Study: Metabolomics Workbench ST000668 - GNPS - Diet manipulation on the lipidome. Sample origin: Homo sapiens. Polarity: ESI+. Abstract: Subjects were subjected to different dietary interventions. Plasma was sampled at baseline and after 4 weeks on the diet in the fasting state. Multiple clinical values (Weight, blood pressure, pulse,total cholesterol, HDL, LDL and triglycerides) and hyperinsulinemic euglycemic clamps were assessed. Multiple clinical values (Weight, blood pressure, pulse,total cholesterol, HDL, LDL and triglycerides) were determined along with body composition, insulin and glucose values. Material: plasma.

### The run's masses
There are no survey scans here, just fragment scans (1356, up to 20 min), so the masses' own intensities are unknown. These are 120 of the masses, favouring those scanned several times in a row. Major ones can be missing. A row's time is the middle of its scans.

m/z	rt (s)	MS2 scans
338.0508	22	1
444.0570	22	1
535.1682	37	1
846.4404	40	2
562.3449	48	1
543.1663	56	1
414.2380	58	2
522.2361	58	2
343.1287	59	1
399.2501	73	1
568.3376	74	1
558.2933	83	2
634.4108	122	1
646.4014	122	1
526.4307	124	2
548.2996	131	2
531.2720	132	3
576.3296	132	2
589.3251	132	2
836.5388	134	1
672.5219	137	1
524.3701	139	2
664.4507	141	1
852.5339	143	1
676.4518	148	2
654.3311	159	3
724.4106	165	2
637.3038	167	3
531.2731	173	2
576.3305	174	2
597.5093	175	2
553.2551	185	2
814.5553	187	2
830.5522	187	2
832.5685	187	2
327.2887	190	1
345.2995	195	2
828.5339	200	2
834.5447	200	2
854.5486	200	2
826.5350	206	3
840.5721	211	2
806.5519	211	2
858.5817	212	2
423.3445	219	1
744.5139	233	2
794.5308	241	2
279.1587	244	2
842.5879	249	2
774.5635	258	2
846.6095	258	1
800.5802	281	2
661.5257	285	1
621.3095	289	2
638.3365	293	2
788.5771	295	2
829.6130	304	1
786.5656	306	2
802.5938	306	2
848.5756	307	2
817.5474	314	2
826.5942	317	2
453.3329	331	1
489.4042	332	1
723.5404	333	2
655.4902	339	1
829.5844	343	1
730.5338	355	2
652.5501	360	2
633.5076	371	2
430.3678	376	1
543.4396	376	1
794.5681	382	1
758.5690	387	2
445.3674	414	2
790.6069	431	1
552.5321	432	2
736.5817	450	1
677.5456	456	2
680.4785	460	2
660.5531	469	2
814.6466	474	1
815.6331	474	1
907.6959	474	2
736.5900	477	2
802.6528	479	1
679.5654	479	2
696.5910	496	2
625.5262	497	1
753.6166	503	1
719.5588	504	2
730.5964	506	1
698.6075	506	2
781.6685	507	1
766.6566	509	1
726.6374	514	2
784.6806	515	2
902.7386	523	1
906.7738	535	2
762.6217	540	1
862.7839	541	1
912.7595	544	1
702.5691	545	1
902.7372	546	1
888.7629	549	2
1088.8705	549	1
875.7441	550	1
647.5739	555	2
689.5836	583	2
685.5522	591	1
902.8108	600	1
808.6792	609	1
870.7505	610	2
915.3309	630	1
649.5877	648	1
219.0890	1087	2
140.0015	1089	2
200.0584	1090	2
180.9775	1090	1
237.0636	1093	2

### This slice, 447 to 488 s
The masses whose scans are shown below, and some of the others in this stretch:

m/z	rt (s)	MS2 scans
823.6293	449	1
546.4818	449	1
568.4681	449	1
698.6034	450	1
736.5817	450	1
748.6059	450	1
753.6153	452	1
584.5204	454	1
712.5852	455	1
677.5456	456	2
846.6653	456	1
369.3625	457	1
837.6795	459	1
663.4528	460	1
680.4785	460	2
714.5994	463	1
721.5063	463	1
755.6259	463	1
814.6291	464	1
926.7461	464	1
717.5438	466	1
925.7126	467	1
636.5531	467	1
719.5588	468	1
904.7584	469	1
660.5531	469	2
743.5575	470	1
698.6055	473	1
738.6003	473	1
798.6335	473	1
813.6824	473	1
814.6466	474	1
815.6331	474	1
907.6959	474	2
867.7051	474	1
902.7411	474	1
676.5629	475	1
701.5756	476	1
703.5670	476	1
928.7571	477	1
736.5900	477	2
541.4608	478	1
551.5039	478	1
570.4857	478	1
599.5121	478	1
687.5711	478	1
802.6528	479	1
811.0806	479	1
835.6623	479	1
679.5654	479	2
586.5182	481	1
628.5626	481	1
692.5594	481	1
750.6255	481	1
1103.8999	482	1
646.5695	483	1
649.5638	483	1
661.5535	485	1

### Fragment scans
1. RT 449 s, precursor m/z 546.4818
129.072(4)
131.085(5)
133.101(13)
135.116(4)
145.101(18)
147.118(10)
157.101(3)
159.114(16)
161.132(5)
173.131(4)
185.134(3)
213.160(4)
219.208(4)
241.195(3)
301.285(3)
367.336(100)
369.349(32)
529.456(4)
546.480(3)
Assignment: Low-mass fragments fit 161.132 C12H17+, 145.101 C11H13+, 133.101 C10H13+. Candidate ion formulas, none certain: C34H64N3S+, score 0.09.

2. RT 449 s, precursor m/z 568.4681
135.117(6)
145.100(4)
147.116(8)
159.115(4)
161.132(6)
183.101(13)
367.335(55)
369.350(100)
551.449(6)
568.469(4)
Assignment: Best ion formula, uncertain: C37H62NO3+. Estimated probability 0.79. Class: Steroids and steroid derivatives.
Assigned peaks: 135.117 = C10H15+; 147.116 = C11H15+; 161.132 = C12H17+; 183.101 = C10H15O3+; 367.335 = C27H43+; 369.350 = C27H45+; 568.469 = precursor

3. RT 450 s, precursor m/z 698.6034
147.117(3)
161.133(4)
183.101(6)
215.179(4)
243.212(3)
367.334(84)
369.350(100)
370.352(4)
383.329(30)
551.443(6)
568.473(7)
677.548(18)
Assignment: Probably CE 18:2;O2, C45H76O4, as [M+NH4]+. Estimated probability 0.88.
Assigned peaks: 183.101 = C10H15O3+; 367.334 = C27H43+; 369.350 = C27H45+; 383.329 = C27H43O+; 568.473 = C37H62NO3+

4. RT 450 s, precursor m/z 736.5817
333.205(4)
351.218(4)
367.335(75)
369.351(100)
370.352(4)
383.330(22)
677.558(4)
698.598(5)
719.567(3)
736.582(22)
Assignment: Best ion formula, uncertain: C47H78NO5+. Estimated probability 0.81.
Assigned peaks: 333.205 = C20H29O4+; 367.335 = C27H43+; 369.351 = C27H45+; 383.330 = C27H43O+; 736.582 = precursor

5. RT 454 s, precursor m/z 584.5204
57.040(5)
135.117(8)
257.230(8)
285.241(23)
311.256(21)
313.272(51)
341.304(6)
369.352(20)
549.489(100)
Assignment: Lipid: DG 32:1 (C35H66O5, [M+NH4]+). Only the total of carbons and double bonds is known.
Assigned peaks: 135.117 = C10H15+; 285.241 = C17H33O3+; 311.256 = C19H35O3+; 313.272 = C19H37O3+; 341.304 = C21H41O3+; 549.489 = C35H65O4+ (loss of H2O + NH3)

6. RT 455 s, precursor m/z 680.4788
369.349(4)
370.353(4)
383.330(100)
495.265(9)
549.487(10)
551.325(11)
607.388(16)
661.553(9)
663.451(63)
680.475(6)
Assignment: [M+NH4]+ of C42H63O4P, probably Tris(2,4-di-tert-butylphenyl)phosphate, CC(C)(C)c1ccc(OP(=O)(Oc2ccc(C(C)(C)C)cc2C(C)(C)C)Oc2ccc(C(C)(C)C)cc2C(C)(C)C)c(C(C)(C)C)c1. Estimated probability 0.77.
Candidates for C42H63O4P [M+NH4]+, with the chance of each: Tris(2,4-di-tert-butylphenyl)phosphate, CC(C)(C)c1ccc(OP(=O)(Oc2ccc(C(C)(C)C)cc2C(C)(C)C)Oc2ccc(C(C)(C)C)cc2C(C)(C)C)c(C(C)(C)C)c1 (77%); other (23%)
Assigned peaks: 383.330 = C27H43O+; 495.265 = C30H40O4P+; 551.325 = C34H48O4P+; 607.388 = C38H56O4P+ (loss of C4H11N); 663.451 = C42H64O4P+ (loss of NH3); 680.475 = precursor

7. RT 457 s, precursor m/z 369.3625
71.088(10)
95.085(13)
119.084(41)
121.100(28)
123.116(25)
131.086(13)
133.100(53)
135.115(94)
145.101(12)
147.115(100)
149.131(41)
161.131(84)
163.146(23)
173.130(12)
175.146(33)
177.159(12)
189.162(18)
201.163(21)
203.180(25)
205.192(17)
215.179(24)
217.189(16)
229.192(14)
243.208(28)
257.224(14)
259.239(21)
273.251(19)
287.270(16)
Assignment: Low-mass fragments fit 145.101 C11H13+, 131.086 C10H11+, 123.116 C9H15+, 95.085 C7H11+.

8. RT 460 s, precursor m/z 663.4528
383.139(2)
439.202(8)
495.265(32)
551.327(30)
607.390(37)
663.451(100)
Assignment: Appears at about the same time as scan 6, and together they fit one molecule, C42H63O4P, as [M+NH4]+ there and [M+H]+ here. Tris(2,4-di-tert-butylphenyl)phosphate, C42H63O4P, [M+H]+, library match (level 2). SMILES CC(C)(C)c1ccc(OP(=O)(Oc2ccc(C(C)(C)C)cc2C(C)(C)C)Oc2ccc(C(C)(C)C)cc2C(C)(C)C)c(C(C)(C)C)c1.
Assigned peaks: 383.139 = C22H24O4P+; 439.202 = C26H32O4P+; 495.265 = C30H40O4P+; 551.327 = C34H48O4P+; 607.390 = C38H56O4P+ (loss of C4H8); 663.451 = precursor

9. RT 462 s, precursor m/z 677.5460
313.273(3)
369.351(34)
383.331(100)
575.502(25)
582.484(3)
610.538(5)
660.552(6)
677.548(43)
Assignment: Best ion formula, uncertain: C45H73O4+. Estimated probability 0.66. Class: Steroids and steroid derivatives.
Assigned peaks: 369.351 = C27H45+; 383.331 = C27H43O+; 575.502 = C37H67O4+; 677.548 = precursor

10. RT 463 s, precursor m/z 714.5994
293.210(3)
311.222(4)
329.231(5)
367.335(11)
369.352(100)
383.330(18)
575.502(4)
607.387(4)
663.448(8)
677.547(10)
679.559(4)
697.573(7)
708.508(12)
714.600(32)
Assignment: A weak lead: CE 18:2;O3, C45H76O5, [M+NH4]+. Estimated probability 0.52.
Assigned peaks: 311.222 = C18H31O4+; 329.231 = C18H33O5+; 367.335 = C27H43+; 369.352 = C27H45+; 383.330 = C27H43O+; 697.573 = C45H77O5+ (loss of NH3); 714.600 = precursor

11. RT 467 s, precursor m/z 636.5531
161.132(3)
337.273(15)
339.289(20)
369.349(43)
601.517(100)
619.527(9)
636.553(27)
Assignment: Composition C39H74NO5+; not identified further. Estimated probability 1.00. Class: Glycerolipids.
Assigned peaks: 337.273 = C21H37O3+; 339.289 = C21H39O3+; 601.517 = C39H69O4+ (loss of H2O + NH3); 619.527 = C39H71O5+ (loss of NH3); 636.553 = precursor

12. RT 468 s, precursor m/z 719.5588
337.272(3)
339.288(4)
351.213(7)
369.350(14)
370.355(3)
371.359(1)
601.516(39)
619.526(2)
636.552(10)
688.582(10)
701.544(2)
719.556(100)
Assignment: Composition C47H75O5+; not identified further. This ion alone may not settle the call. Estimated probability 0.90.
Assigned peaks: 337.272 = C21H37O3+; 339.288 = C21H39O3+; 369.350 = C27H45+; 601.516 = C39H69O4+; 719.556 = precursor

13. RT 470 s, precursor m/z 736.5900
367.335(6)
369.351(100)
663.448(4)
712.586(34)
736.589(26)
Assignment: Likely formula C47H74O5 ([M+NH4]+, ion C47H78NO5+). Estimated probability 0.89. Class: Steroids and steroid derivatives.
Assigned peaks: 367.335 = C27H43+; 369.351 = C27H45+; 736.589 = precursor

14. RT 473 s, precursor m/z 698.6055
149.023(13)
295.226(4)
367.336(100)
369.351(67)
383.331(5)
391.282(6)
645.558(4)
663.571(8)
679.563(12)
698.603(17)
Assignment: [M+NH4]+ of CE 18:2;O2, C45H76O4. Estimated probability 0.90.
Assigned peaks: 149.023 = C8H5O3+; 295.226 = C18H31O3+; 367.336 = C27H43+; 369.351 = C27H45+; 383.331 = C27H43O+; 391.282 = C24H39O4+; 645.558 = C45H73O2+ (loss of 2 H2O + NH3); 663.571 = C45H75O3+ (loss of H2O + NH3); 698.603 = precursor

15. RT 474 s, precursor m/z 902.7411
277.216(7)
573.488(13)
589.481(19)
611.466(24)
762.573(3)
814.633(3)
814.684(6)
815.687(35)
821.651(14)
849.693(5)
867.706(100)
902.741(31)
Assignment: Best ion formula, uncertain: C55H100NO8+.
Assigned peaks: 277.216 = C18H29O2+; 573.488 = C37H65O4+; 589.481 = C37H65O5+; 849.693 = C55H93O6+ (loss of 2 H2O + NH3); 867.706 = C55H95O7+ (loss of H2O + NH3); 902.741 = precursor

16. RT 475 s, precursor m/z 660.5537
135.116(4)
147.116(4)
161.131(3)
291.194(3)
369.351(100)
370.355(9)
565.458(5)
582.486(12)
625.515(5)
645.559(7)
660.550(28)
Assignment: Best ion formula, uncertain: C41H74NO5+.
Assigned peaks: 135.116 = C10H15+; 369.351 = C27H45+; 565.458 = C38H61O3+; 582.486 = C38H64NO3+; 625.515 = C41H69O4+ (loss of H2O + NH3); 660.550 = precursor

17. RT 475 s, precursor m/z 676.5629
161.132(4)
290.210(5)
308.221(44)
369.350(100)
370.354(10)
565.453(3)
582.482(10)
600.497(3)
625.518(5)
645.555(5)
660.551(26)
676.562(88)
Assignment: Likely formula C45H73NO3 ([M+H]+, ion C45H74NO3+). Estimated probability 0.74.
Candidates, with the chance of each: C=CCCCCCCCCCOc1ccc(C(=O)OC2CCC3(C)C(=CCC4C3CCC3(C)C(C(C)CCCC(C)C)CCC43)C2)cc1 as [M+NH4]+ (7%); CC(C)CCCC(C)C1CCC2C3CC=C4CC(OC(=O)CCCCCCCCCCCOc5cccc(N)c5)CCC4(C)C3CCC12C as [M+H]+ (7%); CC(C)CCCC(C)C1CCC2C3CC=C4CC(OC(=O)CCCCCCCCCCCOc5ccc(N)cc5)CCC4(C)C3CCC12C as [M+H]+ (in silico) (5%); other (81%)
Assigned peaks: 161.132 = C12H17+; 290.210 = C18H28NO2+; 308.221 = C18H30NO3+; 369.350 = C27H45+; 676.562 = precursor

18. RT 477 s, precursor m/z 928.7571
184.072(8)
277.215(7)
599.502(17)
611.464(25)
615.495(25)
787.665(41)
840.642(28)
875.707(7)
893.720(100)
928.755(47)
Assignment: Best ion formula, uncertain: C57H102NO8+. Estimated probability 0.90. Class: Glycerolipids.
Assigned peaks: 277.215 = C18H29O2+; 599.502 = C39H67O4+; 611.464 = C39H63O5+; 615.495 = C39H67O5+; 787.665 = C49H89NO6+•; 840.642 = C52H88O8+•; 875.707 = C57H95O6+ (loss of 2 H2O + NH3); 893.720 = C57H97O7+ (loss of H2O + NH3); 928.755 = precursor

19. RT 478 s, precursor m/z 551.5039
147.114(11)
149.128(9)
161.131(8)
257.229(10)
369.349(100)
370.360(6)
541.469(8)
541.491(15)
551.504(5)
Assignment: Low-mass fragments fit 161.131 C12H17+, 149.128 C6H17N2O2+.

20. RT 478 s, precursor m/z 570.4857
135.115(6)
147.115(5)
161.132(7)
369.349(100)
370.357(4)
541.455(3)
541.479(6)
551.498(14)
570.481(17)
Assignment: Low-mass fragments fit 161.132 C12H17+. Candidate ion formulas, none certain: C32H64N3O5+, score 0.14.

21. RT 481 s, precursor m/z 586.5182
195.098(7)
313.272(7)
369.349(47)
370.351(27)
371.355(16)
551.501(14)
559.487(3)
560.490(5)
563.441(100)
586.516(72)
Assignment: Best ion formula, uncertain: C38H68NO3+.

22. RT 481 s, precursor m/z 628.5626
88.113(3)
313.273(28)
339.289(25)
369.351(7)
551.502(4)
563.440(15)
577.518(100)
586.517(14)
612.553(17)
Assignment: Losses from the precursor: C3H6 to 586.517. Candidate ion formulas, none certain: C41H74NO3+, score 0.31.

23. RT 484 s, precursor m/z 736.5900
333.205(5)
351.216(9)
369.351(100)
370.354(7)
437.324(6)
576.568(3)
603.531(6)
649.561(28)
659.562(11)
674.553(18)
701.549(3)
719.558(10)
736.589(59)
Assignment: Likely formula C47H74O5 ([M+NH4]+, ion C47H78NO5+). Estimated probability 0.89.
Assigned peaks: 333.205 = C20H29O4+; 351.216 = C20H31O5+; 369.351 = C27H45+; 437.324 = C26H45O5+; 603.531 = C39H71O4+; 674.553 = C45H72NO3+ (loss of C2H6O2); 719.558 = C47H75O5+ (loss of NH3); 736.589 = precursor

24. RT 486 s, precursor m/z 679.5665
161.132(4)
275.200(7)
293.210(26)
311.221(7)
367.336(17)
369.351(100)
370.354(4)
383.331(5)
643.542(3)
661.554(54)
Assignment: Composition C45H75O4+; not identified further. Estimated probability 0.92. Class: Steroids and steroid derivatives.
Assigned peaks: 275.200 = C18H27O2+; 293.210 = C18H29O3+; 311.221 = C18H31O4+; 367.336 = C27H43+; 369.351 = C27H45+; 383.331 = C27H43O+; 661.554 = C45H73O3+ (loss of H2O)

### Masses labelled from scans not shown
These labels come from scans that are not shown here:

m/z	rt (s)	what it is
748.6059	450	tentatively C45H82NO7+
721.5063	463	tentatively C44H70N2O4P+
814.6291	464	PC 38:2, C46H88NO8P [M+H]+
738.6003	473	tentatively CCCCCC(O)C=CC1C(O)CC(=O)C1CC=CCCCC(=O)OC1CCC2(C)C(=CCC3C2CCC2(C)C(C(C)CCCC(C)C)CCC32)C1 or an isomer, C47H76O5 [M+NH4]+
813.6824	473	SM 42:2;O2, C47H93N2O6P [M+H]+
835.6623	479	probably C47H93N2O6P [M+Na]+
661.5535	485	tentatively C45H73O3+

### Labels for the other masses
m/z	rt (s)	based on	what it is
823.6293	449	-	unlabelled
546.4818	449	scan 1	unlabelled
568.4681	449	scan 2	tentatively C37H62NO3+
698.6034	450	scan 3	likely CE 18:2;O2, C45H76O4 [M+NH4]+
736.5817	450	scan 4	tentatively C47H78NO5+
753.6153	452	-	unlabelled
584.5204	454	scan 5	DG 32:1, C35H66O5 [M+NH4]+
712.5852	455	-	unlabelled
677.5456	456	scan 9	tentatively C45H73O4+
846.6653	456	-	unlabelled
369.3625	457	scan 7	unlabelled
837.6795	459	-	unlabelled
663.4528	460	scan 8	putatively Tris(2,4-di-tert-butylphenyl)phosphate, C42H63O4P [M+H]+, usually a lab contaminant
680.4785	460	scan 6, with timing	probably [M+NH4]+ of the molecule that gives 663.4528 (putatively Tris(2,4-di-tert-butylphenyl)phosphate), usually a lab contaminant
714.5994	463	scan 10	tentatively CE 18:2;O3, C45H76O5 [M+NH4]+
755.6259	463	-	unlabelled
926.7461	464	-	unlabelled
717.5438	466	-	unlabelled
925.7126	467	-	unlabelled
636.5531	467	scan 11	C39H74NO5+
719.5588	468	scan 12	probably C47H75O5+
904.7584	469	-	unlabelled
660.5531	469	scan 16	tentatively C41H74NO5+
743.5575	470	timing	probably [M+Na]+ of the molecule that gives 738.6003 (C47H76O5)
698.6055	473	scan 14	CE 18:2;O2, C45H76O4 [M+NH4]+
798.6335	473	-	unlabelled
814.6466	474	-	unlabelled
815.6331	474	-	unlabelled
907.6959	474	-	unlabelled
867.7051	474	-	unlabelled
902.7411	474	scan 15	tentatively C55H100NO8+
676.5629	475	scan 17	probably C45H73NO3 [M+H]+
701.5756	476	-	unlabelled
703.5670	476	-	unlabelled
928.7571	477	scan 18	tentatively C57H102NO8+
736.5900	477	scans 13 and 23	probably C47H74O5 [M+NH4]+
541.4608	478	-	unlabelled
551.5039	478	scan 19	unlabelled
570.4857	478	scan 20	unlabelled
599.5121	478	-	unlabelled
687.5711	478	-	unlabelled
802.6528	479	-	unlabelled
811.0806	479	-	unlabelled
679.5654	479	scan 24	C45H75O4+
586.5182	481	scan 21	tentatively C38H68NO3+
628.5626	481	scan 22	unlabelled
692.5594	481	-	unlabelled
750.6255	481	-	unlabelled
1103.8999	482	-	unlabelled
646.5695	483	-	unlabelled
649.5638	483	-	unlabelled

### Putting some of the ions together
- At 460 s, 2 masses probably come from one molecule, putatively Tris(2,4-di-tert-butylphenyl)phosphate (C42H63O4P), usually a lab contaminant: 663.4528 [M+H]+ and 680.4785 [M+NH4]+.
- At 473 s, 2 masses probably come from one molecule, tentatively CCCCCC(O)C=CC1C(O)CC(=O)C1CC=CCCCC(=O)OC1CCC2(C)C(=CCC3C2CCC2(C)C(C(C)CCCC(C)C)CCC32)C1 or an isomer (C47H76O5): 738.6003 [M+NH4]+ and 743.5575 [M+Na]+.